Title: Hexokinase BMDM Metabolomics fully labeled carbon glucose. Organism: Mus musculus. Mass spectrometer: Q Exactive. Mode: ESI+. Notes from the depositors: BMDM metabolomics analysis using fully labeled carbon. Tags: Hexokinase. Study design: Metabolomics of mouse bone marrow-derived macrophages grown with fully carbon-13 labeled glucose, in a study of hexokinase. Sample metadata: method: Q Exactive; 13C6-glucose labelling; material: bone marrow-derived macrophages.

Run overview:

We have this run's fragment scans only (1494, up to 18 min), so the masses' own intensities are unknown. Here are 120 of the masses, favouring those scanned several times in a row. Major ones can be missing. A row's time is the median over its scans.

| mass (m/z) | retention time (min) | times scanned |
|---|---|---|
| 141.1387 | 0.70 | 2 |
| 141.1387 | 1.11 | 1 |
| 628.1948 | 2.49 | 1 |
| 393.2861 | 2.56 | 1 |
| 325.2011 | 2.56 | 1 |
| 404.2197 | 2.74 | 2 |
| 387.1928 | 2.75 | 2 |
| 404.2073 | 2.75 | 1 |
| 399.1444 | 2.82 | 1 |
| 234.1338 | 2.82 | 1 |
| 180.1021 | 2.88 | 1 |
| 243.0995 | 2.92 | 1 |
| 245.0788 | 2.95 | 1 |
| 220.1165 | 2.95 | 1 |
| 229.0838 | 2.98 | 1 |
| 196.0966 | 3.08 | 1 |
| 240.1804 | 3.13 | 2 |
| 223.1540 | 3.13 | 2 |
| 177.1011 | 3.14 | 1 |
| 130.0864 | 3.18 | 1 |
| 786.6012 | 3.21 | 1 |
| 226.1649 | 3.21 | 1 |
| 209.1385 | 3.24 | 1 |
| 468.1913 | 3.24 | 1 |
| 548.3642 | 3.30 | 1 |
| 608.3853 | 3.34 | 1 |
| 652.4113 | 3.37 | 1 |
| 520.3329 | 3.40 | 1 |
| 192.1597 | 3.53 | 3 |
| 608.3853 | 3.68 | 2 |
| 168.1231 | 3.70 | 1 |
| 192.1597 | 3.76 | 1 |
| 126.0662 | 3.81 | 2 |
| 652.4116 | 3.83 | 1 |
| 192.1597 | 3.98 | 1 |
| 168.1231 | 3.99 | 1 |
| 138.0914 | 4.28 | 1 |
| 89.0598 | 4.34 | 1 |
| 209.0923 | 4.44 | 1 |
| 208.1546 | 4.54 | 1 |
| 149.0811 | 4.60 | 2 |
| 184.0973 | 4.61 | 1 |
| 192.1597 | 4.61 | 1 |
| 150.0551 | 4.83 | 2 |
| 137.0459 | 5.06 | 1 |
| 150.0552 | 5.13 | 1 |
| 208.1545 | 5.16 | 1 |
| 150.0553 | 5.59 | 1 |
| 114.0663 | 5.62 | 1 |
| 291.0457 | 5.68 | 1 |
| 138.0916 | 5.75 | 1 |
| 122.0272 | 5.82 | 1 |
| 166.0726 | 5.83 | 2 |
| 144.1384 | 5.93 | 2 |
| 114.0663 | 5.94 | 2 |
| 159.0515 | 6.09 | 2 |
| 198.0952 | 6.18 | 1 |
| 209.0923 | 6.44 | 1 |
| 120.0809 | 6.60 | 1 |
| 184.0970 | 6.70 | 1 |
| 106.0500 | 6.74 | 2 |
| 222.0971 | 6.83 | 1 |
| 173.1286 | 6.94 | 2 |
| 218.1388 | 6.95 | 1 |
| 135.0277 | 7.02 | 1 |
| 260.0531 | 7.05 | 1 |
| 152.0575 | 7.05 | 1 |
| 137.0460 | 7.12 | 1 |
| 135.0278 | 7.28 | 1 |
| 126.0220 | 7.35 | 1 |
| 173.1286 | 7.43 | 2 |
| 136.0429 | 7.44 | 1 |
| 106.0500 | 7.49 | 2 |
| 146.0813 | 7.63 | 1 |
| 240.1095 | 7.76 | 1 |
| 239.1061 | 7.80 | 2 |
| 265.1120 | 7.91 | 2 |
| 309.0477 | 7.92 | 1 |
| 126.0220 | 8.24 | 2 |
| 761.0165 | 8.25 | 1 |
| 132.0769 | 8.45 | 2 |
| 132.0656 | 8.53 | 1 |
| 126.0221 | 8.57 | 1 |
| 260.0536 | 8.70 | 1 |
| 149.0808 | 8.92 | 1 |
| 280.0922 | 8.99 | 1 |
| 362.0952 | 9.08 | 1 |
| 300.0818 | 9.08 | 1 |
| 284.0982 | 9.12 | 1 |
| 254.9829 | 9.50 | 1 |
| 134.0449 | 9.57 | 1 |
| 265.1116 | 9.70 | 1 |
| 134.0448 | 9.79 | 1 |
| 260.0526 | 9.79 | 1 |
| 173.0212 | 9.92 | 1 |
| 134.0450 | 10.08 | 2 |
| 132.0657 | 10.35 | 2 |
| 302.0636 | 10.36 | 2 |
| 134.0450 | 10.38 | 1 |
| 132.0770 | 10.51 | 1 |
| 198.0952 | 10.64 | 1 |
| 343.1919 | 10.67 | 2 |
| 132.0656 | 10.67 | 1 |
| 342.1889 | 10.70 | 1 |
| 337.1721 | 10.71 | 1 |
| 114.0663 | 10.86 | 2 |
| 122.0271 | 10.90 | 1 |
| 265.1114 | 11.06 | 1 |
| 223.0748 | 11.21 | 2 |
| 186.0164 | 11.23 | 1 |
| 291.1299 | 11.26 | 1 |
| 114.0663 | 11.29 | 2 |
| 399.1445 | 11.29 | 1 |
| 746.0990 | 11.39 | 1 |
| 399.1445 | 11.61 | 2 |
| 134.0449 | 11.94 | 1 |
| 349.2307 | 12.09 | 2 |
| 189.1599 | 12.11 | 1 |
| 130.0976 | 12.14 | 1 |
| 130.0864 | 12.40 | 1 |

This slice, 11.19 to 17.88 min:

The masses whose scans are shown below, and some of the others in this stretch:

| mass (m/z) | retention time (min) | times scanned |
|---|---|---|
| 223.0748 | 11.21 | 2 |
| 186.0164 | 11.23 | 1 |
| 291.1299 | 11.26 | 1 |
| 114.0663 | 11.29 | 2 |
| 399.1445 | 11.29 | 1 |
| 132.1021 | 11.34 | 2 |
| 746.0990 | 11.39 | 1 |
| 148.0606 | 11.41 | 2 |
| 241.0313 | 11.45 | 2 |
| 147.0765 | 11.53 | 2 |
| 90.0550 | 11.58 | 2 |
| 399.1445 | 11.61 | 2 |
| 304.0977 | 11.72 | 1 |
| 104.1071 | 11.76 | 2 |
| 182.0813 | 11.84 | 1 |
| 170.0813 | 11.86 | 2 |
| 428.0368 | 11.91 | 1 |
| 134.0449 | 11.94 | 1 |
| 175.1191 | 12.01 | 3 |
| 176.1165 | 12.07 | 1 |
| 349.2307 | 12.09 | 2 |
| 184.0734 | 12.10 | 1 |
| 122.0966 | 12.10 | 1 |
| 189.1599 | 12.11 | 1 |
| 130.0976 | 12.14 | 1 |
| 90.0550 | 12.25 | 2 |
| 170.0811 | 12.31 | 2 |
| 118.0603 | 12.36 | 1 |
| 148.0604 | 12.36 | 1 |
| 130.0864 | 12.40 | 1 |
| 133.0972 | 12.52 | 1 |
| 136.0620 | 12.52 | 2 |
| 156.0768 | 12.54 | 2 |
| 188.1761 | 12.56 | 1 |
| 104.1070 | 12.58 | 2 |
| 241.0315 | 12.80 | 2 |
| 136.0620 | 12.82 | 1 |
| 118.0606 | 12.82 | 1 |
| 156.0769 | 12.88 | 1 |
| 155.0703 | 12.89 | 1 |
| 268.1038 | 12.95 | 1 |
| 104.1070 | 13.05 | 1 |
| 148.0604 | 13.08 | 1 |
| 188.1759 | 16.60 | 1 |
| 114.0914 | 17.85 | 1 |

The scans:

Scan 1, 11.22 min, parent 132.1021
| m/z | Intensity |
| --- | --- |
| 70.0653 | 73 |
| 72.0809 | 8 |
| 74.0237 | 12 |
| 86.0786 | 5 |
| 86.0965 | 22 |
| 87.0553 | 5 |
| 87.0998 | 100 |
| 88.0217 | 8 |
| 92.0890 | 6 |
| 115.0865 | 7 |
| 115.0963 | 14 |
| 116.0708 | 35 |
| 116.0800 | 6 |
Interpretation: Likely formula C6H13NO2 ([M+H]+, ion C6H14NO2+). (p = 0.97). Likely class: Carboxylic acids and derivatives.
Ranked candidates for C6H13NO2 [M+H]+: Leucine, CC(C)CC(N)C(=O)O (0.27); Isoleucine, CCC(C)C(N)C(=O)O (0.05); other (0.68)
Peak assignments: 116.0708 C5H10NO2+; 86.0965 C5H12N+; 74.0237 C2H4NO2+; 72.0809 C4H10N+; 70.0653 C4H8N+

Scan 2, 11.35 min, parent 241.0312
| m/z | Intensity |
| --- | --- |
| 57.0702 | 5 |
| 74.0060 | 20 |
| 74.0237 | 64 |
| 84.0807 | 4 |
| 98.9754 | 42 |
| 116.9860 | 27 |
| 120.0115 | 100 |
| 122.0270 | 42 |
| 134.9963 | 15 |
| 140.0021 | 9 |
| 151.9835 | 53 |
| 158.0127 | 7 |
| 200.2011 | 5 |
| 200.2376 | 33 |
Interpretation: Likely Cystine, NC(CSSCC(N)C(=O)O)C(=O)O (C6H12N2O4S2, [M+H]+). (p = 0.83). Likely class: Carboxylic acids and derivatives.
Ranked candidates for C6H12N2O4S2 [M+H]+: Cystine, NC(CSSCC(N)C(=O)O)C(=O)O (0.83); other (0.17)
Peak assignments: 151.9835 C3H6NO2S2+; 140.0021 C2H6NO4S+; 122.0270 C3H8NO2S+; 120.0115 C3H6NO2S+; 98.9754 H3O4S+; 84.0807 C5H10N+; 74.0237 C2H4NO2+; 74.0060 C2H4NS+; 57.0702 C4H9+

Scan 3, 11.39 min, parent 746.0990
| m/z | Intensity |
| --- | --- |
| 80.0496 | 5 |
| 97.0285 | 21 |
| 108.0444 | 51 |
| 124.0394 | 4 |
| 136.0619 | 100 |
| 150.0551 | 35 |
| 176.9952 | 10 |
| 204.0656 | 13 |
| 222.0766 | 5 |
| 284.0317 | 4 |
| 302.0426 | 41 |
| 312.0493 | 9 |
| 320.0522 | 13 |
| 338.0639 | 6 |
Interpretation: Low-mass fragments fit 136.0619 C5H6N5+, 108.0444 C6H6NO+, 97.0285 C5H5O2+, 80.0496 C5H6N+. Often a marker: 136.0619 (protonated adenine); isomers are possible.

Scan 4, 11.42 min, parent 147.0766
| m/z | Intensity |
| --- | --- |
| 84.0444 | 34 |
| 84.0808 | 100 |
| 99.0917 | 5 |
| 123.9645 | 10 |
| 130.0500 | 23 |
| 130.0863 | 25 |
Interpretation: Composition C5H11N2O3+; not identified further.

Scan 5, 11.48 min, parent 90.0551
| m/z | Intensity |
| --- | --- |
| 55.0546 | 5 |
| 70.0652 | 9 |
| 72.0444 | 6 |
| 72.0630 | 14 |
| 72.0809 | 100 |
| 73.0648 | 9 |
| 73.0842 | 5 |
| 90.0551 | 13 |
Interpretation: Composition C3H8NO2+; not identified further. May be an in-source fragment. Some main peaks are unassigned, so the spectrum may be mixed.

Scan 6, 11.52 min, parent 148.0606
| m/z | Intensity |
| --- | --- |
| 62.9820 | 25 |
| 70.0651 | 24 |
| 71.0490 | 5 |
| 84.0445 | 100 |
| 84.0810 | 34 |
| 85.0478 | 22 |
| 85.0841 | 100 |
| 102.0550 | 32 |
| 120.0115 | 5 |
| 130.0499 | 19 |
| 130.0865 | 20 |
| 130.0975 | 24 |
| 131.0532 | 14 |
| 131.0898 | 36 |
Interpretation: [M+H]+ of C5H9NO4; best candidate, uncertain: glutamic acid, NC(CCC(=O)O)C(=O)O. Some main peaks are unassigned, so the spectrum may be mixed.

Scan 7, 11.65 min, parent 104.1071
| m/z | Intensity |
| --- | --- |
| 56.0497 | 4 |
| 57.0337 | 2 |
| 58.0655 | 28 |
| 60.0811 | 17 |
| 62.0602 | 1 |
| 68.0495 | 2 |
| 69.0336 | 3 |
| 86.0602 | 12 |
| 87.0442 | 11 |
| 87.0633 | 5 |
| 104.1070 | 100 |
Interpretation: [M]+ of C5H14NO; best candidate, uncertain: Choline, C[N+](C)(C)CCO. (p = 0.56). Likely class: Organonitrogen compounds.
Ranked candidates for C5H14NO [M]+: Choline, C[N+](C)(C)CCO (0.56); other (0.44)
Peak assignments: 104.1070 C5H14NO+ (precursor); 62.0602 C2H8NO+; 60.0811 C3H10N+; 58.0655 C3H8N+; 57.0337 C3H5O+; 56.0497 C3H6N+

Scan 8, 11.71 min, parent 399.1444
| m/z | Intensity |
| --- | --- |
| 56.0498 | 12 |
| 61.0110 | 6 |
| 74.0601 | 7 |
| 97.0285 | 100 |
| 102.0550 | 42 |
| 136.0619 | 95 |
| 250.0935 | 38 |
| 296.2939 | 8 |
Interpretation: Neutral formula C15H22N6O5S ([M+H]+); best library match S-adenosyl-L-methionine, SMILES C[S+](CCC(N)C(=O)[O-])CC1OC(n2cnc3c(N)ncnc32)C(O)C1O. (5-deoxyribonucleosides).
Peak assignments: 250.0935 C10H12N5O3+ (*CC1OC(n2cnc3c(N)ncnc32)C(O)C1O); 136.0619 C5H6N5+ protonated adenine; 102.0550 C4H8NO2+; 97.0285 C5H5O2+; 74.0601 C3H8NO+; 61.0110 C2H5S+; 56.0498 C3H6N+

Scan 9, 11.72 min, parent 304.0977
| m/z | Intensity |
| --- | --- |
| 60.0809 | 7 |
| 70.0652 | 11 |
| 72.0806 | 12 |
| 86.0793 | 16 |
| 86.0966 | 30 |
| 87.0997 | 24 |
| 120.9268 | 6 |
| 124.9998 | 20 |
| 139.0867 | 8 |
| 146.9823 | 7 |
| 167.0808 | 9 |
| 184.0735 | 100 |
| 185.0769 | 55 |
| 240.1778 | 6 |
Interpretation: Low-mass fragments fit 139.0867 C7H11N2O+, 86.0966 C5H12N+, 72.0806 C4H10N+, 70.0652 C4H8N+, 60.0809 C3H10N+.

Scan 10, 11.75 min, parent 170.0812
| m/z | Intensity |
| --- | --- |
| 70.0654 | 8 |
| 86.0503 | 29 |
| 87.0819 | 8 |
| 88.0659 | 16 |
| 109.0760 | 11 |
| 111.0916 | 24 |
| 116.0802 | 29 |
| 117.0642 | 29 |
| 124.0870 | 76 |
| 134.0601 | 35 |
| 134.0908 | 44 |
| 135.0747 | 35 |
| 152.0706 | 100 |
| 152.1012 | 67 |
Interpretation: Likely formula C8H11NO3 ([M+H]+, ion C8H12NO3+). Some main peaks are unassigned, so the spectrum may be mixed.

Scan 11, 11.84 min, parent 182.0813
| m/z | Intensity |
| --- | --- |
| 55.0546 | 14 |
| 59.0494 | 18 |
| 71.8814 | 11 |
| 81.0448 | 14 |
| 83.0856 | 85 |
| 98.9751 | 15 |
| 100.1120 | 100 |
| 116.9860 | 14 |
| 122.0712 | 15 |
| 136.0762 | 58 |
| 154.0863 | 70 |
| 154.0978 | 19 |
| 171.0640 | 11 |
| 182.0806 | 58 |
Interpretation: Best ion formula, uncertain: C9H12NO3+. This spectrum alone may not be enough to confirm it. (p = 0.84).
Ranked candidates for C9H11NO3 [M+H]+: Tyrosine, NC(Cc1ccc(O)cc1)C(=O)O (0.19); CC12C(=O)N=C(O)C1C1CCC2O1 (0.03); other (0.78)
Peak assignments: 182.0806 C9H12NO3+ (precursor); 154.0863 C8H12NO2+; 136.0762 C8H10NO+; 83.0856 C6H11+; 59.0494 C3H7O+; 55.0546 C4H7+

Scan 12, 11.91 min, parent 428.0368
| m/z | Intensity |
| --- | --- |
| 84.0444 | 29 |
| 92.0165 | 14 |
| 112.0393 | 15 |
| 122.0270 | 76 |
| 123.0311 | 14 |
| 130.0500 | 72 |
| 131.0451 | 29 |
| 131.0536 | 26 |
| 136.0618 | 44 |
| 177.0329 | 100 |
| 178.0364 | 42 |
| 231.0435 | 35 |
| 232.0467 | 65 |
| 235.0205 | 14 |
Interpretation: Low-mass fragments fit 136.0618 C5H6N5+, 130.0500 C5H8NO3+, 112.0393 C5H6NO2+, 84.0444 C4H6NO+. Often a marker: 136.0618 (protonated adenine), 84.0444 (glutamate or glutamine fragment); isomers are possible.

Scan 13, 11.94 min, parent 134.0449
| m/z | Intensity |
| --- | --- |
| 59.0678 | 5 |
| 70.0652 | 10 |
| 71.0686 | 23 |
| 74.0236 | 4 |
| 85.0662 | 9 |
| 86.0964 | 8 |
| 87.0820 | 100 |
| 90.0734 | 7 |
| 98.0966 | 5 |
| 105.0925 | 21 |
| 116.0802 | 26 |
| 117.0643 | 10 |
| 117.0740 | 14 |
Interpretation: Composition C4H8NO4+; not identified further.

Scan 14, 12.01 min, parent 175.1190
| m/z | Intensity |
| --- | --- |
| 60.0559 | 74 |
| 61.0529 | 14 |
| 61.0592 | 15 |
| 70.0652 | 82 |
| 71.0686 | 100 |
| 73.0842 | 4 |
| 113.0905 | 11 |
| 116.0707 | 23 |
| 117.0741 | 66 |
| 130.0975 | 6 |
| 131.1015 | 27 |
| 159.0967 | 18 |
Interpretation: Composition C6H15N4O2+; not identified further. Some main peaks are unassigned, so the spectrum may be mixed.

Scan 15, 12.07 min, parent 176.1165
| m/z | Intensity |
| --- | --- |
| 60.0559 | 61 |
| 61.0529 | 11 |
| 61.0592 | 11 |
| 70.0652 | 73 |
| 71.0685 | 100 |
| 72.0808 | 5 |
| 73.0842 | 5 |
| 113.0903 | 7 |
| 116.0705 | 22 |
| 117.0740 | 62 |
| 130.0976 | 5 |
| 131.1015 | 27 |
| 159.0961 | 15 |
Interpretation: Low-mass fragments fit 116.0705 C5H10NO2+, 70.0652 C4H8N+. Often a marker: 70.0652 (proline immonium); isomers are possible.

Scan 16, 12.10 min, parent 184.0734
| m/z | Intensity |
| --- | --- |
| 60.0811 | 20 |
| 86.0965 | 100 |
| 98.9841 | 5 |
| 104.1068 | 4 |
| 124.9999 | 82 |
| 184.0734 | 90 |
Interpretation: Composition C5H15NO4P+; not identified further. (p = 1.00).
Peak assignments: 184.0734 C5H15NO4P+ (precursor); 124.9999 C2H6O4P+; 104.1068 C5H14NO+; 98.9841 H4O4P+; 86.0965 C5H12N+; 60.0811 C3H10N+

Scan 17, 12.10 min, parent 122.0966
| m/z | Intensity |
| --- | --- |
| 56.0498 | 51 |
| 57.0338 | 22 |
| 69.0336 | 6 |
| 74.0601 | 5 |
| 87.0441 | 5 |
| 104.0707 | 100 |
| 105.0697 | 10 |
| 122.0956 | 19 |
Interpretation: Composition C8H12N+; not identified further.

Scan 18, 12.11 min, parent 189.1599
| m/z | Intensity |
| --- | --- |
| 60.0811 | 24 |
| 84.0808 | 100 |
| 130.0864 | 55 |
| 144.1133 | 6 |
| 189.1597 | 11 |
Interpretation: Composition C9H21N2O2+; not identified further. (p = 1.00). Likely class: Carboxylic acids and derivatives.
Peak assignments: 189.1597 C9H21N2O2+ (precursor); 130.0864 C6H12NO2+; 84.0808 C5H10N+; 60.0811 C3H10N+

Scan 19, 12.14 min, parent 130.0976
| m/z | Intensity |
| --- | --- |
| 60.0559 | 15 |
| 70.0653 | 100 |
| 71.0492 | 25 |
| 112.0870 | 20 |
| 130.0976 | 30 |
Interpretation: Composition C5H12N3O+; not identified further. May be an in-source fragment. (p = 1.00).
Peak assignments: 130.0976 C5H12N3O+ (precursor); 112.0870 C5H10N3+; 71.0492 C4H7O+; 70.0653 C4H8N+

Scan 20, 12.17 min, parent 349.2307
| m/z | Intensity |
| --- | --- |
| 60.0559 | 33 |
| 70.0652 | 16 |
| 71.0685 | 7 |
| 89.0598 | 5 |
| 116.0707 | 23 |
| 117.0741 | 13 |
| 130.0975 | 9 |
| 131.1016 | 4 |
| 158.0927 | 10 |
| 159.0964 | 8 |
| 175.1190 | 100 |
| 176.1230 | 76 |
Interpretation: Composition C12H29N8O4+; not identified further. (p = 1.00).
Peak assignments: 175.1190 C6H15N4O2+; 158.0927 C6H12N3O2+; 130.0975 C5H12N3O+; 116.0707 C5H10NO2+; 89.0598 C4H9O2+; 70.0652 C4H8N+

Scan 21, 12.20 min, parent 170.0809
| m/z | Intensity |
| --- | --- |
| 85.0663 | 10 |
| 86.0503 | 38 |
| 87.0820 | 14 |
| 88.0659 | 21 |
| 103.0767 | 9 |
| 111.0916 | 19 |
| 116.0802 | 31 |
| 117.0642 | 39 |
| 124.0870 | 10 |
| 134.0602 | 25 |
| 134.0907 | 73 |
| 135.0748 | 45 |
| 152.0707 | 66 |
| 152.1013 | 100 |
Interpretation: Likely formula C8H11NO3 ([M+H]+, ion C8H12NO3+). Some main peaks are unassigned, so the spectrum may be mixed.

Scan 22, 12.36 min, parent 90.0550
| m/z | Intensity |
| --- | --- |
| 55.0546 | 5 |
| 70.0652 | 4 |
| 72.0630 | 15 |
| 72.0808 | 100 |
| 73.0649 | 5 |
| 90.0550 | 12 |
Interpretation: Composition C3H8NO2+; not identified further. Some main peaks are unassigned, so the spectrum may be mixed.

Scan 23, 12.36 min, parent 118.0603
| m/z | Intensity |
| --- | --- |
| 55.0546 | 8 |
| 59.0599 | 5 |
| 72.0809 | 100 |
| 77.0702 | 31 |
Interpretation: No confident match or formula.

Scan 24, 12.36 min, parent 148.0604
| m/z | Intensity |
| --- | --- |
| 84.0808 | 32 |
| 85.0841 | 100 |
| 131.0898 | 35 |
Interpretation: Composition C5H10NO4+; not identified further. Some main peaks are unassigned, so the spectrum may be mixed.

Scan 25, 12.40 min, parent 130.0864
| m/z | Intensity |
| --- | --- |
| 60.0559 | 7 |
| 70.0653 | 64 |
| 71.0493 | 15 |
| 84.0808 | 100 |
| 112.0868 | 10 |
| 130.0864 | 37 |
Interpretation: Likely formula C6H11NO2 ([M+H]+, ion C6H12NO2+). (p = 0.86).
Peak assignments: 130.0864 C6H12NO2+ (precursor); 84.0808 C5H10N+; 71.0493 C4H7O+; 70.0653 C4H8N+

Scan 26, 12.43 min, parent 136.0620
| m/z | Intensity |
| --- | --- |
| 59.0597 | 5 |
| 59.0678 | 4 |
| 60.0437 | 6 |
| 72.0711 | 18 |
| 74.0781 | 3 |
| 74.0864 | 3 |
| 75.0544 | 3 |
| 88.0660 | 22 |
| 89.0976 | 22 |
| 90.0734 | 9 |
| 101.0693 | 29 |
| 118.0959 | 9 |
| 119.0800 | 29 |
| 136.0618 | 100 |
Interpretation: Best ion formula, uncertain: C5H6N5+.

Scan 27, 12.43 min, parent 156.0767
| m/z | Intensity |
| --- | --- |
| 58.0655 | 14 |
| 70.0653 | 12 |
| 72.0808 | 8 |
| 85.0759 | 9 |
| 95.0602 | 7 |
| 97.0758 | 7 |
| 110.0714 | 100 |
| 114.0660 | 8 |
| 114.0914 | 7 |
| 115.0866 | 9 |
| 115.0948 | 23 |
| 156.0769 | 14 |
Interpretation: Likely histidine, NC(Cc1c[nH]cn1)C(=O)O (C6H9N3O2, [M+H]+). (p = 0.90). Likely class: Carboxylic acids and derivatives.
Ranked candidates for C6H9N3O2 [M+H]+: histidine, NC(Cc1c[nH]cn1)C(=O)O (0.90); other (0.10)
Peak assignments: 156.0769 C6H10N3O2+ (precursor); 114.0660 C4H8N3O+; 110.0714 C5H8N3+ histidine immonium; 97.0758 C5H9N2+; 95.0602 C5H7N2+; 85.0759 C4H9N2+; 72.0808 C4H10N+; 70.0653 C4H8N+; 58.0655 C3H8N+

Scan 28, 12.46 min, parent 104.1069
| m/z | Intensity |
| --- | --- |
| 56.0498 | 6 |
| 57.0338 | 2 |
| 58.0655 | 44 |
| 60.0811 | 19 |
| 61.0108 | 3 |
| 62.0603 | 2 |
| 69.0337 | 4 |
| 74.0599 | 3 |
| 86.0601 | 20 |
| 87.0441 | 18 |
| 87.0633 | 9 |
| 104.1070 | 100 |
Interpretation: [M]+ of C5H14NO; best candidate, uncertain: Choline, C[N+](C)(C)CCO. (p = 0.55). Likely class: Organonitrogen compounds.
Ranked candidates for C5H14NO [M]+: Choline, C[N+](C)(C)CCO (0.55); other (0.45)
Peak assignments: 104.1070 C5H14NO+ (precursor); 74.0599 C3H8NO+; 62.0603 C2H8NO+; 60.0811 C3H10N+; 58.0655 C3H8N+; 57.0338 C3H5O+; 56.0498 C3H6N+

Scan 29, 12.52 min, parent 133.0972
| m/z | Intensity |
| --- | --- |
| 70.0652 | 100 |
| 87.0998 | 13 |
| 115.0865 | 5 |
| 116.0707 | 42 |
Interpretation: Likely Ornithine, NCCCC(N)C(=O)O (C5H12N2O2, [M+H]+). (p = 0.83). Likely class: Carboxylic acids and derivatives.
Ranked candidates for C5H12N2O2 [M+H]+: Ornithine, NCCCC(N)C(=O)O (0.83); other (0.17)
Peak assignments: 116.0707 C5H10NO2+; 115.0865 C5H11N2O+; 70.0652 C4H8N+

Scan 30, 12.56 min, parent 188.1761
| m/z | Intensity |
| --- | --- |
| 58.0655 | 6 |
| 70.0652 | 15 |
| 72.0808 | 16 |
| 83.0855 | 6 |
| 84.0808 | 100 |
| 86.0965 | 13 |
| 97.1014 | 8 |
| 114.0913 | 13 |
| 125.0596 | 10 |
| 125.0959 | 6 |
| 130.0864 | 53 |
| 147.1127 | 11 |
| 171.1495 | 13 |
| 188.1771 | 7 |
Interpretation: Composition C9H22N3O+; not identified further. (p = 0.99).
Peak assignments: 188.1771 C9H22N3O+ (precursor); 171.1495 C9H19N2O+; 114.0913 C6H12NO+; 97.1014 C7H13+; 86.0965 C5H12N+; 84.0808 C5H10N+; 83.0855 C6H11+; 72.0808 C4H10N+; 70.0652 C4H8N+; 58.0655 C3H8N+

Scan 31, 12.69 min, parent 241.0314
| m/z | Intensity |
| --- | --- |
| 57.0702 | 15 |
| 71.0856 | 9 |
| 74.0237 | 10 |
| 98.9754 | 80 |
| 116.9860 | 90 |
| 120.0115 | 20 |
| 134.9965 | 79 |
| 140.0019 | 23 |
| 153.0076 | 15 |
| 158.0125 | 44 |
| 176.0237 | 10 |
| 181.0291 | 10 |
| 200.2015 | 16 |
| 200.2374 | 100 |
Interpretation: Composition C6H13N2O4S2+; not identified further. Some main peaks are unassigned, so the spectrum may be mixed.

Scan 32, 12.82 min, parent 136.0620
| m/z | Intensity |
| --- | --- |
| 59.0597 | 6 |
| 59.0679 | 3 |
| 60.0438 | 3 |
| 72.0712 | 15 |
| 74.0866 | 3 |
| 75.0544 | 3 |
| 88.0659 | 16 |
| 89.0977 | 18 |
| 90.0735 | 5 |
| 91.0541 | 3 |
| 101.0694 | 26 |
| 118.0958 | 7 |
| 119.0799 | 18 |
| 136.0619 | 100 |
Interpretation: Best ion formula, uncertain: C5H6N5+.

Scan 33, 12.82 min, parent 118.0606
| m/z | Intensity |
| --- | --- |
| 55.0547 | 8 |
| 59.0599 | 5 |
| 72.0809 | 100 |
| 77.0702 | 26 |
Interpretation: No confident match or formula.

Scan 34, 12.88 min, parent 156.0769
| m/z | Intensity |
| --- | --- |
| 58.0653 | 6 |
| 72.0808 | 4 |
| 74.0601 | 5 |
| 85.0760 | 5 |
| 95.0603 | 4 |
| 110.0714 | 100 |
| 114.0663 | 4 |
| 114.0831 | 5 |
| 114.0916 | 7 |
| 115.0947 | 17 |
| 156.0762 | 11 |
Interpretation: Likely histidine, NC(Cc1c[nH]cn1)C(=O)O (C6H9N3O2, [M+H]+). (p = 0.90). Likely class: Carboxylic acids and derivatives.
Ranked candidates for C6H9N3O2 [M+H]+: histidine, NC(Cc1c[nH]cn1)C(=O)O (0.90); other (0.10)
Peak assignments: 156.0762 C6H10N3O2+ (precursor); 114.0663 C4H8N3O+; 110.0714 C5H8N3+ histidine immonium; 95.0603 C5H7N2+; 85.0760 C4H9N2+; 74.0601 C3H8NO+; 72.0808 C4H10N+; 58.0653 C3H8N+

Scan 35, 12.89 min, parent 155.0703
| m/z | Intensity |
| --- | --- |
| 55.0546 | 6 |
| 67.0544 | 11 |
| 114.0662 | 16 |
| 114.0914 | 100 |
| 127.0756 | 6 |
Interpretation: Best ion formula, uncertain: C8H11O3+. This spectrum alone may not be enough to confirm it. Some main peaks are unassigned, so the spectrum may be mixed.

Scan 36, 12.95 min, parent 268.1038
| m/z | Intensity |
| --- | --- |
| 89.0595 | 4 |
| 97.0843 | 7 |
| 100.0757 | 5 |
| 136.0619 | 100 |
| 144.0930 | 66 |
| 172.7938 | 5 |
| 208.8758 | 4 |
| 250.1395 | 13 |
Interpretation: Precursor loses C5H8O4 to 136.0619. Low-mass fragments fit 136.0619 C5H6N5+. Often a marker: 136.0619 (protonated adenine); isomers are possible.

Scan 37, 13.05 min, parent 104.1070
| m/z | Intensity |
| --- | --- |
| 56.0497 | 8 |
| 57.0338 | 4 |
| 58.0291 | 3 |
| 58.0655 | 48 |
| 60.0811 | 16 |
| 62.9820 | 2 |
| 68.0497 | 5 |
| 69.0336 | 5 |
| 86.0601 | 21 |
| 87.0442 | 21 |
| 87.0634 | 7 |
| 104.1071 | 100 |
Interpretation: [M]+ of C5H14NO; best candidate, uncertain: Choline, C[N+](C)(C)CCO. (p = 0.55). Likely class: Organonitrogen compounds.
Ranked candidates for C5H14NO [M]+: Choline, C[N+](C)(C)CCO (0.55); other (0.45)
Peak assignments: 104.1071 C5H14NO+ (precursor); 60.0811 C3H10N+; 58.0655 C3H8N+; 57.0338 C3H5O+; 56.0497 C3H6N+

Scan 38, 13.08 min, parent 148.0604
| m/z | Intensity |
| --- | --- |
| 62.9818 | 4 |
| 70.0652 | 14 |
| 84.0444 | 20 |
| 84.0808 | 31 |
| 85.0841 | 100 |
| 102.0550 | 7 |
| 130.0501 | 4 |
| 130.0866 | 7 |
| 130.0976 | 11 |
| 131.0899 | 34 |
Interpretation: Composition C5H10NO4+; not identified further. Some main peaks are unassigned, so the spectrum may be mixed.

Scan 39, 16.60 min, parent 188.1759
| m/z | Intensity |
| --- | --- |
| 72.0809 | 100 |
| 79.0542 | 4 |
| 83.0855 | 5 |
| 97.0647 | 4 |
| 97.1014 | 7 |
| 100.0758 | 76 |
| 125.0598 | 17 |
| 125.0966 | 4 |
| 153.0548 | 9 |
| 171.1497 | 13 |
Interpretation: [M+H]+ of C9H21N3O. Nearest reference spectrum N1-Acetylspermidine, CC(=O)NCCCNCCCCN; the fit is partial, so an isomer is as likely. (Organic acids and derivatives / Carboximidic acids and derivatives).
Peak assignments: 171.1497 C9H19N2O+; 100.0758 C5H10NO+; 72.0809 C4H10N+

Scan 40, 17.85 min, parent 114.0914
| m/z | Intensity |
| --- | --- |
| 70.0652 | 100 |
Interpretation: Likely formula C6H11NO ([M+H]+, ion C6H12NO+). (p = 0.96).
Ranked candidates for C6H11NO [M+H]+: 2,4,5-trimethyl-2,5-dihydro-1,3-oxazole, CC1=NC(C)OC1C (0.26); other (0.74)
Peak assignments: 70.0652 C4H8N+

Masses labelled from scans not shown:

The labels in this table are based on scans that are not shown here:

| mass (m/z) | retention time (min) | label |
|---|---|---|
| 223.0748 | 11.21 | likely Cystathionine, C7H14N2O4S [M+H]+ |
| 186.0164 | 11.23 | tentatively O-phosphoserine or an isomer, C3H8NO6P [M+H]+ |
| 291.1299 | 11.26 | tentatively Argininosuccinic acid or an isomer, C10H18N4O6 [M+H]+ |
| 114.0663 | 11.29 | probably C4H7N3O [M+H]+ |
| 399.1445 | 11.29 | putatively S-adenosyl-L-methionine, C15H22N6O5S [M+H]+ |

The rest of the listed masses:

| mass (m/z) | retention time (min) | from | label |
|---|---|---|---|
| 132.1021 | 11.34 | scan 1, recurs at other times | probably C6H13NO2 [M+H]+ (perhaps background, or a peak's tail) |
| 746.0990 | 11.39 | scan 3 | unknown |
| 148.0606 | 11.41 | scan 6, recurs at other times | tentatively glutamic acid, C5H9NO4 [M+H]+ (the spectrum may be mixed) (perhaps background, or a peak's tail) |
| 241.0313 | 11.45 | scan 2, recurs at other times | likely Cystine, C6H12N2O4S2 [M+H]+ (perhaps background, or a peak's tail) |
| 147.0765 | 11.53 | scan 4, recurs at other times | probably C5H11N2O3+ (perhaps background, or a peak's tail) |
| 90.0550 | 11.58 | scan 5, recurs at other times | probably C3H8NO2+ (the spectrum may be mixed) (perhaps background, or a peak's tail) |
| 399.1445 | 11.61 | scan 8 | putatively S-adenosyl-L-methionine, C15H22N6O5S [M+H]+ |
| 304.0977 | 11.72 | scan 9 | unknown |
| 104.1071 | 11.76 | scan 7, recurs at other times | tentatively Choline, C5H14NO [M]+ (perhaps background, or a peak's tail) |
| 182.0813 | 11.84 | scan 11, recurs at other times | tentatively C9H12NO3+ (perhaps background, or a peak's tail) |
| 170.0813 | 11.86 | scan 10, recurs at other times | probably C8H11NO3 [M+H]+ (the spectrum may be mixed) (perhaps background, or a peak's tail) |
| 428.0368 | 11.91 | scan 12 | unknown |
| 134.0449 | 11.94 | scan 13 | probably C4H8NO4+ |
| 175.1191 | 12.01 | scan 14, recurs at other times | probably C6H15N4O2+ (the spectrum may be mixed) (perhaps background, or a peak's tail) |
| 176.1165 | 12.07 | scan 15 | unknown |
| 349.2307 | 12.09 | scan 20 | C12H29N8O4+ |
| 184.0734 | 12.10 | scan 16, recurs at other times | C5H15NO4P+ (perhaps background, or a peak's tail) |
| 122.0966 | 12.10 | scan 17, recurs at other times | probably C8H12N+ (perhaps background, or a peak's tail) |
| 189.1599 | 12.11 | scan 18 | C9H21N2O2+ |
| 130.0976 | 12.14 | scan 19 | C5H12N3O+ |
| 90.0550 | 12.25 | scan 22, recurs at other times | probably C3H8NO2+ (the spectrum may be mixed) (perhaps background, or a peak's tail) |
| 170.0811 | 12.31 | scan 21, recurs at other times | probably C8H11NO3 [M+H]+ (the spectrum may be mixed) (perhaps background, or a peak's tail) |
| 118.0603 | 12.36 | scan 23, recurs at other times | unknown (perhaps background, or a peak's tail) |
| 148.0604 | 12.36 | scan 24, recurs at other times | probably C5H10NO4+ (the spectrum may be mixed) (perhaps background, or a peak's tail) |
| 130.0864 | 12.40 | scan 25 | probably C6H11NO2 [M+H]+ |
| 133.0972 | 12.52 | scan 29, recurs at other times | likely Ornithine, C5H12N2O2 [M+H]+ (perhaps background, or a peak's tail) |
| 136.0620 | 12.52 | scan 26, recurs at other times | tentatively C5H6N5+ (perhaps background, or a peak's tail) |
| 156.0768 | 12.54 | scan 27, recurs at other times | likely histidine, C6H9N3O2 [M+H]+ (perhaps background, or a peak's tail) |
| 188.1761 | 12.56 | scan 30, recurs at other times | C9H22N3O+ (perhaps background, or a peak's tail) |
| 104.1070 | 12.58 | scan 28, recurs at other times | tentatively Choline, C5H14NO [M]+ (perhaps background, or a peak's tail) |
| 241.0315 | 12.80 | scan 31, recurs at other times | probably C6H13N2O4S2+ (the spectrum may be mixed) (perhaps background, or a peak's tail) |
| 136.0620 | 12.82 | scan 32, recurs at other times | tentatively C5H6N5+ (perhaps background, or a peak's tail) |
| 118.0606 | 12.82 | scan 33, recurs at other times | unknown (perhaps background, or a peak's tail) |
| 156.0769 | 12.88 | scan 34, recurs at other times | likely histidine, C6H9N3O2 [M+H]+ (perhaps background, or a peak's tail) |
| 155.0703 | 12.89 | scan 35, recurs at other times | tentatively C8H11O3+ (the spectrum may be mixed) (perhaps background, or a peak's tail) |
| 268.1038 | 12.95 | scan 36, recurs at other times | unknown (perhaps background, or a peak's tail) |
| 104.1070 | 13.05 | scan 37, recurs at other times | tentatively Choline, C5H14NO [M]+ (perhaps background, or a peak's tail) |
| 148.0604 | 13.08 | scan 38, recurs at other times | probably C5H10NO4+ (the spectrum may be mixed) (perhaps background, or a peak's tail) |
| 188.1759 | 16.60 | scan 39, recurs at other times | tentatively N1-Acetylspermidine or an isomer, C9H21N3O [M+H]+ (perhaps background, or a peak's tail) |
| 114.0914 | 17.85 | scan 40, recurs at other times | probably C6H11NO [M+H]+ (perhaps background, or a peak's tail) |